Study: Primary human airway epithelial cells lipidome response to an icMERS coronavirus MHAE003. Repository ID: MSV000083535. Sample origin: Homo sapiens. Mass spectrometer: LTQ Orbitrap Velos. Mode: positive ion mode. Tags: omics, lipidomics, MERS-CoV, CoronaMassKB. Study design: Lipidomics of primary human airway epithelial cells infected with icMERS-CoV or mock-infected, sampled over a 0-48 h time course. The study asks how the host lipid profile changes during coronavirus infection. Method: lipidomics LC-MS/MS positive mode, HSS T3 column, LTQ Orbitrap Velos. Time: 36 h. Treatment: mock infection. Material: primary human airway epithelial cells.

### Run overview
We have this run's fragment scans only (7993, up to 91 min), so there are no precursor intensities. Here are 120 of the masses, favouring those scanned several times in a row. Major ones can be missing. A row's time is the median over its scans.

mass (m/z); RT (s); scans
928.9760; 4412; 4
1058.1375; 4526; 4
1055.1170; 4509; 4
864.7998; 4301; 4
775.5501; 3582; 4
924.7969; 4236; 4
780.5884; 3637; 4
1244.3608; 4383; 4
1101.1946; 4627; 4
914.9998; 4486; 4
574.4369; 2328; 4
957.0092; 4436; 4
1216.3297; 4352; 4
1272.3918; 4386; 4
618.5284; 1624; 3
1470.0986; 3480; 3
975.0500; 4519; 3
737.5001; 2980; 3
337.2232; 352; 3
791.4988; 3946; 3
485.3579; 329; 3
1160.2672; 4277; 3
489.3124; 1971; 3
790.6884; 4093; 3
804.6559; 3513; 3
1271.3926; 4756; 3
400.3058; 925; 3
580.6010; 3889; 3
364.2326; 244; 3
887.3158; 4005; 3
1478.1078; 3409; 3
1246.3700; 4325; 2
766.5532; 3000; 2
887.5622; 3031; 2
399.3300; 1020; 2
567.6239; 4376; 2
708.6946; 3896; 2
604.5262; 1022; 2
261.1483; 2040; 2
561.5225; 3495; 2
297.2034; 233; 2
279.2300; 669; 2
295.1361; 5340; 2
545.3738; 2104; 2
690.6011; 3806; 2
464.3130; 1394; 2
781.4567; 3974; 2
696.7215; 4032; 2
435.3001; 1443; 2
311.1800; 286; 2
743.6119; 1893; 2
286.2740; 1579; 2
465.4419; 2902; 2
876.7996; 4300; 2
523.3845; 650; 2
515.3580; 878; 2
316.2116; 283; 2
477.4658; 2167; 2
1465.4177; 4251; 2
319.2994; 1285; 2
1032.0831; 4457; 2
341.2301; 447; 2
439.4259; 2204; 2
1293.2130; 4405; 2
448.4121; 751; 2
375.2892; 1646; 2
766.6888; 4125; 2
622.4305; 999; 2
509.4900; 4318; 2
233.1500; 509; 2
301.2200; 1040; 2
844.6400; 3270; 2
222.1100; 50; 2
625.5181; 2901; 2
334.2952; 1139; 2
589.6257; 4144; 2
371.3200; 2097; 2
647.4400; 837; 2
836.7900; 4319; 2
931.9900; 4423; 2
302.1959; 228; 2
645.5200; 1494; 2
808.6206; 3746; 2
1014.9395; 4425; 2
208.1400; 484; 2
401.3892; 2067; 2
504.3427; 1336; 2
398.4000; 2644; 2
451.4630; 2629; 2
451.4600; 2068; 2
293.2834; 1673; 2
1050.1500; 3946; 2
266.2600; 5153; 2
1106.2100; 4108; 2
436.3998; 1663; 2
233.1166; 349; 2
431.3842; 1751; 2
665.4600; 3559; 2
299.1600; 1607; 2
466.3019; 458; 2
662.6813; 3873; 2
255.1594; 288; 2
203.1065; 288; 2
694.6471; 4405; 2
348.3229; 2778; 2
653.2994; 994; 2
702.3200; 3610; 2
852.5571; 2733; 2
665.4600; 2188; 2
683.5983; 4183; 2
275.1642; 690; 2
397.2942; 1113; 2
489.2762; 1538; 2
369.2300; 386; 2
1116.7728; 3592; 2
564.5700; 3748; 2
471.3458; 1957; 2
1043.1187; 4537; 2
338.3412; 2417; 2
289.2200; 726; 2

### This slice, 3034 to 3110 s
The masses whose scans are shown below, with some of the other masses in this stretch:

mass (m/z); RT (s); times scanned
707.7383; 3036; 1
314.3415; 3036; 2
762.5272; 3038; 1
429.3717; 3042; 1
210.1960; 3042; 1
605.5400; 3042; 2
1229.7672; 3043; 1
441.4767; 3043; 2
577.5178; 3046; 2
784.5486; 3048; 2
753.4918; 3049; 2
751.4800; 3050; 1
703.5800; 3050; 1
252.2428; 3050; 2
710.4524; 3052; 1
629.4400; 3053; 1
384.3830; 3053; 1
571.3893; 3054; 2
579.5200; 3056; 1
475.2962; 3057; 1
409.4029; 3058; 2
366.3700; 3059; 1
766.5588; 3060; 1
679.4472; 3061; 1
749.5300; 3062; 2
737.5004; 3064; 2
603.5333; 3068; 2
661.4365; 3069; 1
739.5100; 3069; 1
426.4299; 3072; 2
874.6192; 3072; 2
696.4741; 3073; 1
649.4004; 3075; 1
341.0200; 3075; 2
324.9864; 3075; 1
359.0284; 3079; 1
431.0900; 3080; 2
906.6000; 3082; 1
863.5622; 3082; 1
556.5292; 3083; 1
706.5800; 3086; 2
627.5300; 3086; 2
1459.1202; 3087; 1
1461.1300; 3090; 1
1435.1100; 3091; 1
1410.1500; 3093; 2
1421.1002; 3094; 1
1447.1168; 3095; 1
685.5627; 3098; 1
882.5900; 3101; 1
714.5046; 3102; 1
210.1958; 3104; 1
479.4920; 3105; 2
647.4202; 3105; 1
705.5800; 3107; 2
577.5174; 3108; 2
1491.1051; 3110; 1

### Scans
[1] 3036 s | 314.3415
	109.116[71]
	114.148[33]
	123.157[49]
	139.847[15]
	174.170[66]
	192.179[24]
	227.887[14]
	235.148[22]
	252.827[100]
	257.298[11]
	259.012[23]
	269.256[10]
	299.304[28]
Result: Tentative composition C20H44NO+. This scan alone may not settle the call. Some main peaks are unassigned, so the spectrum may be mixed.

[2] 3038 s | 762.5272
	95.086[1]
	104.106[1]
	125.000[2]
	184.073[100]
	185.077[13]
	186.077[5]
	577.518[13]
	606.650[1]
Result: C40H77NO10P+; most likely C40H76NO10P as [M+H]+. No structure assigned. Class: Glycerophospholipids.
Peak assignments:
184.073: C5H15NO4P+
577.518: C37H69O4+

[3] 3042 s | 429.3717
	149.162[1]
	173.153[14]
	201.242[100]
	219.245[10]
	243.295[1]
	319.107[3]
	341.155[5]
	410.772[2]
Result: Tentative composition C29H49O2+. This scan alone may not settle the call. Some main peaks are unassigned, so the spectrum may be mixed.

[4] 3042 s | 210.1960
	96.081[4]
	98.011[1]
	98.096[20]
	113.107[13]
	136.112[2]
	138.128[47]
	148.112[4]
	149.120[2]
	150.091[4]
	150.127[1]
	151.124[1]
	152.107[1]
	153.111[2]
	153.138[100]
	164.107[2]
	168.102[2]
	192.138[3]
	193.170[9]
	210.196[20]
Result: C12H24N3+; most likely C12H23N3 as [M+H]+. No structure assigned.
Peak assignments:
96.081: C6H10N+
98.096: C6H12N+
113.107: C6H13N2+ (loss of C6H11N)
138.128: C9H16N+ (loss of C3H8N2)
153.138: C9H17N2+ (loss of C3H7N)
193.170: C12H21N2+ (loss of NH3)
210.196: precursor

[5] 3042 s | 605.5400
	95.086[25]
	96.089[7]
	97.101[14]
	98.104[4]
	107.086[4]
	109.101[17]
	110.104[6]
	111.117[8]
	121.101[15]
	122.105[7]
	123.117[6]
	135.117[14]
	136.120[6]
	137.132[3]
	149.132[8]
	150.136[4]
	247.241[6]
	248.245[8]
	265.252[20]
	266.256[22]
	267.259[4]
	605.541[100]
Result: Fragments with one fitting formula: 149.132 C11H17+, 137.132 C10H17+, 135.117 C10H15+, 123.117 C9H15+, 121.101 C9H13+, 111.117 C8H15+, 109.101 C8H13+, 107.086 C8H11+, 97.101 C7H13+, 95.086 C7H11+.

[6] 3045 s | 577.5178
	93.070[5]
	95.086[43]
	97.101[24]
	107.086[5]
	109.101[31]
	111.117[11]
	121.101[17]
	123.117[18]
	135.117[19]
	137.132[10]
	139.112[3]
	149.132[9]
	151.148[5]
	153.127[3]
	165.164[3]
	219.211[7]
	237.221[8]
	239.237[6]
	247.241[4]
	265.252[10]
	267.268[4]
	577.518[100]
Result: Composition C37H69O4+; not identified further. Class: Glycerolipids.
Peak assignments:
93.070: C7H9+
95.086: C7H11+
97.101: C7H13+
107.086: C8H11+
109.101: C8H13+
111.117: C8H15+
121.101: C9H13+
123.117: C9H15+
135.117: C10H15+
137.132: C10H17+
139.112: C9H15O+
149.132: C11H17+
151.148: C11H19+
153.127: C10H17O+
165.164: C12H21+
219.211: C16H27+
237.221: C16H29O+
239.237: C16H31O+
247.241: C18H31+
265.252: C18H33O+
267.268: C18H35O+
577.518: precursor

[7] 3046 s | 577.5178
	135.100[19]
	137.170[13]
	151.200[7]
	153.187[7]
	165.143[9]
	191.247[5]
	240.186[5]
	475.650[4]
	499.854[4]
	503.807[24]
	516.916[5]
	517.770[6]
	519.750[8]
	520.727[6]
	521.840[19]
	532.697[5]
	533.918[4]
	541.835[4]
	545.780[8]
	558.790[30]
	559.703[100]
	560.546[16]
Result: Composition C37H69O4+; not identified further. This scan alone may not settle the call.

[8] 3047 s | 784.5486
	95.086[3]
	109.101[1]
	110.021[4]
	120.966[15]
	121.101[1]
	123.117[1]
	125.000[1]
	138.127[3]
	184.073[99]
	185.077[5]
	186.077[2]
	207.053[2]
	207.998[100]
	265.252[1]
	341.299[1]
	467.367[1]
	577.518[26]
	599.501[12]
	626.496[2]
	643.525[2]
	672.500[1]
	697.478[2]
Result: C43H79NO9P+; most likely C43H78NO9P as [M+H]+. No structure assigned. Class: Glycerophospholipids.
Peak assignments:
184.073: C5H15NO4P+
577.518: C37H69O4+
599.501: C39H67O4+

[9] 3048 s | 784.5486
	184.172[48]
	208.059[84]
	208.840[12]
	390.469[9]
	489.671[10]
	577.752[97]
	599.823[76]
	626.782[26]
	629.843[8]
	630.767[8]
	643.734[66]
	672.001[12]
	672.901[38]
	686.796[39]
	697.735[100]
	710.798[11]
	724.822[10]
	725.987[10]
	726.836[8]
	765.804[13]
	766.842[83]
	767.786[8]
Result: Composition C43H79NO9P+; not identified further. This scan alone may not settle the call. Some main peaks are unassigned, so the spectrum may be mixed.

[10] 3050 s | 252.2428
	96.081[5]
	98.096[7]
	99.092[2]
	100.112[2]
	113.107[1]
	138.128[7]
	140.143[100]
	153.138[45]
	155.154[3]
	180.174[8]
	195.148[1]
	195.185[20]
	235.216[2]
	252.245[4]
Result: C15H30N3+; most likely C15H29N3 as [M+H]+. No structure assigned.
Peak assignments:
96.081: C6H10N+
98.096: C6H12N+
138.128: C9H16N+
140.143: C9H18N+
153.138: C9H17N2+ (loss of C6H13N)
180.174: C12H22N+ (loss of C3H8N2)
195.185: C12H23N2+ (loss of C3H7N)
252.245: precursor

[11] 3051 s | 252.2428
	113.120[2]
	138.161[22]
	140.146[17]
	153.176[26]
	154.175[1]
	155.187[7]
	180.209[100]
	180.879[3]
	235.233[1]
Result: Tentative composition C15H30N3+. This scan alone may not settle the call. Some main peaks are unassigned, so the spectrum may be mixed.

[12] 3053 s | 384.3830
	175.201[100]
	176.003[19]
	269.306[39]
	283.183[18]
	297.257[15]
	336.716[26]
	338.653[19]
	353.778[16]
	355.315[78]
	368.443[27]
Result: Tentative composition C24H50NO2+. Some main peaks are unassigned, so the spectrum may be mixed.

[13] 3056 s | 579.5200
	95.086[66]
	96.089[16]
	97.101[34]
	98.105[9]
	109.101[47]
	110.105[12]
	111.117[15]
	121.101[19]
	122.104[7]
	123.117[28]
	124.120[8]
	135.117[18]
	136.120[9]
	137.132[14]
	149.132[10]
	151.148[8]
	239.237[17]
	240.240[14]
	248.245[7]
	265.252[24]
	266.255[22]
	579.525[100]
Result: Fragments with one fitting formula: 151.148 C11H19+, 149.132 C11H17+, 137.132 C10H17+, 135.117 C10H15+, 123.117 C9H15+, 121.101 C9H13+, 111.117 C8H15+, 109.101 C8H13+, 97.101 C7H13+, 95.086 C7H11+.

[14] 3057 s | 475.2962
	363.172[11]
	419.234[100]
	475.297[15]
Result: Likely bis(2,4-ditert-butylphenyl) hydrogen phosphate, CC(C)(C)c1ccc(OP(=O)(O)Oc2ccc(C(C)(C)C)cc2C(C)(C)C)c(C(C)(C)C)c1 (C28H43O4P, [M+H]+).
Chance of each structure for C28H43O4P [M+H]+:
bis(2,4-ditert-butylphenyl) hydrogen phosphate, CC(C)(C)c1ccc(OP(=O)(O)Oc2ccc(C(C)(C)C)cc2C(C)(C)C)c(C(C)(C)C)c1 (70%)
something else (30%)
Peak assignments:
363.172: C20H28O4P+
419.234: C24H36O4P+ (loss of C4H8)
475.297: precursor

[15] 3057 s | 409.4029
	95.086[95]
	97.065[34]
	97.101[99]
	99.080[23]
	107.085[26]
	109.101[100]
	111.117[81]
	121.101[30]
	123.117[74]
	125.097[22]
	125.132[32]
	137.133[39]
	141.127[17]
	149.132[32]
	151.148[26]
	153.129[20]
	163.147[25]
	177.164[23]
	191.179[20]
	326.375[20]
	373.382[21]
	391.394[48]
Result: Tentative composition C27H53O2+.
Peak assignments:
95.086: C7H11+
97.065: C6H9O+
97.101: C7H13+
99.080: C6H11O+
107.085: C8H11+
109.101: C8H13+
111.117: C8H15+
121.101: C9H13+
123.117: C9H15+
125.097: C8H13O+
125.132: C9H17+
137.133: C10H17+
141.127: C9H17O+
149.132: C11H17+
151.148: C11H19+
153.129: C10H17O+
163.147: C12H19+
177.164: C13H21+
191.179: C14H23+
373.382: C27H49+ (loss of 2 H2O)
391.394: C27H51O+ (loss of H2O)

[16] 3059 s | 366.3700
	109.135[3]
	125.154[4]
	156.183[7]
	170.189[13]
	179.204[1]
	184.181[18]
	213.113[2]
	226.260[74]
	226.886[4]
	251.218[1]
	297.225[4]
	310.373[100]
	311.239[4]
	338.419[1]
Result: Tentative composition C24H48NO+. This scan alone may not settle the call. Some main peaks are unassigned, so the spectrum may be mixed.

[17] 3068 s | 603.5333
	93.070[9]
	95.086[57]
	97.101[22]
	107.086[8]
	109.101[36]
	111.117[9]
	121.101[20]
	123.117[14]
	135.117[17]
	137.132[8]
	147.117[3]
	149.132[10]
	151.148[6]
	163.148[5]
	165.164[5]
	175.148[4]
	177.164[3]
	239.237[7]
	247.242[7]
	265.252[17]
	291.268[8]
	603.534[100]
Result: C39H71O4+; most likely C39H72O5 as [M+H-H2O]+. No structure assigned. Class: Glycerolipids.
Peak assignments:
93.070: C7H9+
95.086: C7H11+
97.101: C7H13+
107.086: C8H11+
109.101: C8H13+
111.117: C8H15+
121.101: C9H13+
123.117: C9H15+
135.117: C10H15+
137.132: C10H17+
147.117: C11H15+
149.132: C11H17+
151.148: C11H19+
163.148: C12H19+
165.164: C12H21+
175.148: C13H19+
177.164: C13H21+
239.237: C16H31O+
247.242: C18H31+
265.252: C18H33O+
291.268: C20H35O+
603.534: precursor

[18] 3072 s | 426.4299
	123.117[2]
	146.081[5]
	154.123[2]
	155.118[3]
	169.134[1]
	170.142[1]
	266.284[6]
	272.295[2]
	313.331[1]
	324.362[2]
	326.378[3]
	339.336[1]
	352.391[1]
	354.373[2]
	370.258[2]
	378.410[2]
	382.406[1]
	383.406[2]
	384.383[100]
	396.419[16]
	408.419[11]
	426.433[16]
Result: Composition C27H56NO2+; not identified further.
Peak assignments:
266.284: C18H36N+
384.383: C24H50NO2+ (loss of C3H6)
396.419: C26H54NO+ (loss of CH2O)
408.419: C27H54NO+ (loss of H2O)
426.433: precursor

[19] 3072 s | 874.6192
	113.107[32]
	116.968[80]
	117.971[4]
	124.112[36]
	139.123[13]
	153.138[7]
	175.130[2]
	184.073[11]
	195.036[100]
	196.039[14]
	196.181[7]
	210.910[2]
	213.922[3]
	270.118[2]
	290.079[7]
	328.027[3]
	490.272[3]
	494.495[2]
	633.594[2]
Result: Fragments with one fitting formula: 139.123 C8H15N2+, 124.112 C8H14N+, 113.107 C6H13N2+.

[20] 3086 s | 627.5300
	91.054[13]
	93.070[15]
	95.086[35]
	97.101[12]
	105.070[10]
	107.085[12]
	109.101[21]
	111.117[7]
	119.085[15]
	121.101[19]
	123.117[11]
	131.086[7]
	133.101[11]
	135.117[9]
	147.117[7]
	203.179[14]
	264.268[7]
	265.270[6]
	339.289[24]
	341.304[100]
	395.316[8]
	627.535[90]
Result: Tentative composition C41H71O4+.
Peak assignments:
91.054: C7H7+
93.070: C7H9+
95.086: C7H11+
97.101: C7H13+
105.070: C8H9+
107.085: C8H11+
109.101: C8H13+
111.117: C8H15+
119.085: C9H11+
121.101: C9H13+
123.117: C9H15+
131.086: C10H11+
133.101: C10H13+
135.117: C10H15+
147.117: C11H15+
203.179: C15H23+
339.289: C21H39O3+
341.304: C21H41O3+
395.316: C24H43O4+
627.535: precursor

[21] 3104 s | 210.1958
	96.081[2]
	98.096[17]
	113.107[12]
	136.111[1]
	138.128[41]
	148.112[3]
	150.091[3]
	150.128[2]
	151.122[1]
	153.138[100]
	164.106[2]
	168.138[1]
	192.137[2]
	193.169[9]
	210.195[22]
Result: C12H24N3+; most likely C12H23N3 as [M+H]+. No structure assigned.
Peak assignments:
98.096: C6H12N+
113.107: C6H13N2+ (loss of C6H11N)
138.128: C9H16N+ (loss of C3H8N2)
153.138: C9H17N2+ (loss of C3H7N)
193.169: C12H21N2+ (loss of NH3)
210.195: precursor

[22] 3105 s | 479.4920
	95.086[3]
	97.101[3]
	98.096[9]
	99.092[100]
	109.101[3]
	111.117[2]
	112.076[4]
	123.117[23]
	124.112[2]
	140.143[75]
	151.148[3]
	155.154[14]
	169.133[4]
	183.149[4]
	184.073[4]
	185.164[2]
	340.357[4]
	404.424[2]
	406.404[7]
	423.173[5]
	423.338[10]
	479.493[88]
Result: C31H63N2O+; most likely C31H62N2O as [M+H]+. No structure assigned.
Chance of each structure for C31H62N2O [M+H]+:
CCCCCCCCCCCCCCCCCCCCCC(=O)NC1CC(C)(C)NC(C)(C)C1 (in silico) (18%)
something else (82%)
Peak assignments:
98.096: C6H12N+
99.092: C5H11N2+
123.117: C9H15+
140.143: C9H18N+
155.154: C9H19N2+
169.133: C9H17N2O+
406.404: C27H52NO+ (loss of C4H11N)
479.493: precursor

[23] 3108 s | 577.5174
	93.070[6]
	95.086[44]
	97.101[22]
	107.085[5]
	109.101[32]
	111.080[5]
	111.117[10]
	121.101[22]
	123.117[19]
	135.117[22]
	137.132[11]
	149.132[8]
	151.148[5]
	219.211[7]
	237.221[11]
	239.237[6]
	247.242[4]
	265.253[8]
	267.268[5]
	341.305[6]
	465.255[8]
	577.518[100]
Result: Composition C37H69O4+; not identified further. Class: Glycerolipids.
Peak assignments:
93.070: C7H9+
95.086: C7H11+
97.101: C7H13+
107.085: C8H11+
109.101: C8H13+
111.080: C7H11O+
111.117: C8H15+
121.101: C9H13+
123.117: C9H15+
135.117: C10H15+
137.132: C10H17+
149.132: C11H17+
151.148: C11H19+
219.211: C16H27+
237.221: C16H29O+
239.237: C16H31O+
247.242: C18H31+
265.253: C18H33O+
267.268: C18H35O+
341.305: C21H41O3+
577.518: precursor

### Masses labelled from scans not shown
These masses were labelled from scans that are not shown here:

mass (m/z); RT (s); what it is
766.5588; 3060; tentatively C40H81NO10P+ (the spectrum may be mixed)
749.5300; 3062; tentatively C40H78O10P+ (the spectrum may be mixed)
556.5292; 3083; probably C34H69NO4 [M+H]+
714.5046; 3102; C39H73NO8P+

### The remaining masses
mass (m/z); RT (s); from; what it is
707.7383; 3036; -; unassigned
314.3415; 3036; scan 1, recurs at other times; tentatively C20H44NO+ (the spectrum may be mixed) (perhaps background, or a peak's tail)
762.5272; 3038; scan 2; probably C40H76NO10P [M+H]+
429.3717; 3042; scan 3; tentatively C29H49O2+ (the spectrum may be mixed)
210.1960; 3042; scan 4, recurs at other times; probably C12H23N3 [M+H]+ (perhaps background, or a peak's tail)
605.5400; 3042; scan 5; unassigned
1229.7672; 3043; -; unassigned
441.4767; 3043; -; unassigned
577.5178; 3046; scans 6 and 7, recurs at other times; C37H69O4+ (perhaps background, or a peak's tail)
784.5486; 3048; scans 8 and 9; probably C43H78NO9P [M+H]+
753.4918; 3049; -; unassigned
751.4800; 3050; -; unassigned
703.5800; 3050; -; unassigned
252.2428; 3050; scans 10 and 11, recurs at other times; probably C15H29N3 [M+H]+ (perhaps background, or a peak's tail)
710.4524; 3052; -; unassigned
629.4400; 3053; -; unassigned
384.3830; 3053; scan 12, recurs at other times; tentatively C24H50NO2+ (the spectrum may be mixed) (perhaps background, or a peak's tail)
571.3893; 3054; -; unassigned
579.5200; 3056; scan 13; unassigned
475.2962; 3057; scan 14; likely bis(2,4-ditert-butylphenyl) hydrogen phosphate, C28H43O4P [M+H]+, usually a lab contaminant
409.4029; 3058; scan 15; tentatively C27H53O2+
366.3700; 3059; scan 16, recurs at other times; tentatively C24H48NO+ (the spectrum may be mixed) (perhaps background, or a peak's tail)
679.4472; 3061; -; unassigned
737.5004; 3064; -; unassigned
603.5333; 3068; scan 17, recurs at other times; probably C39H72O5 [M+H-H2O]+ (perhaps background, or a peak's tail)
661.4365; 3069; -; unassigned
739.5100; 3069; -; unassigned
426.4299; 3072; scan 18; C27H56NO2+
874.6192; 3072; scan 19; unassigned
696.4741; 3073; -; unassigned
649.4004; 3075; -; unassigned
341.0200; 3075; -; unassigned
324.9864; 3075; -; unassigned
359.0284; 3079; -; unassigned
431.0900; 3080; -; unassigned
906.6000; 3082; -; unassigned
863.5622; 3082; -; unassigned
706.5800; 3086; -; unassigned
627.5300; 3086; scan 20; tentatively C41H71O4+
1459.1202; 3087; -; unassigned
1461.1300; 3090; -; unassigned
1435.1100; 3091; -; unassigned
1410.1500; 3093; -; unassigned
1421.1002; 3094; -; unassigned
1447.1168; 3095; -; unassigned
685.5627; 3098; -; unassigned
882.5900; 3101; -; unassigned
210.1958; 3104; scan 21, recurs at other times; probably C12H23N3 [M+H]+ (perhaps background, or a peak's tail)
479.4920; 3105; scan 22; probably C31H62N2O [M+H]+
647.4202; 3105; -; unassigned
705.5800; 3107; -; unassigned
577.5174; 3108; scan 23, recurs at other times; C37H69O4+ (perhaps background, or a peak's tail)
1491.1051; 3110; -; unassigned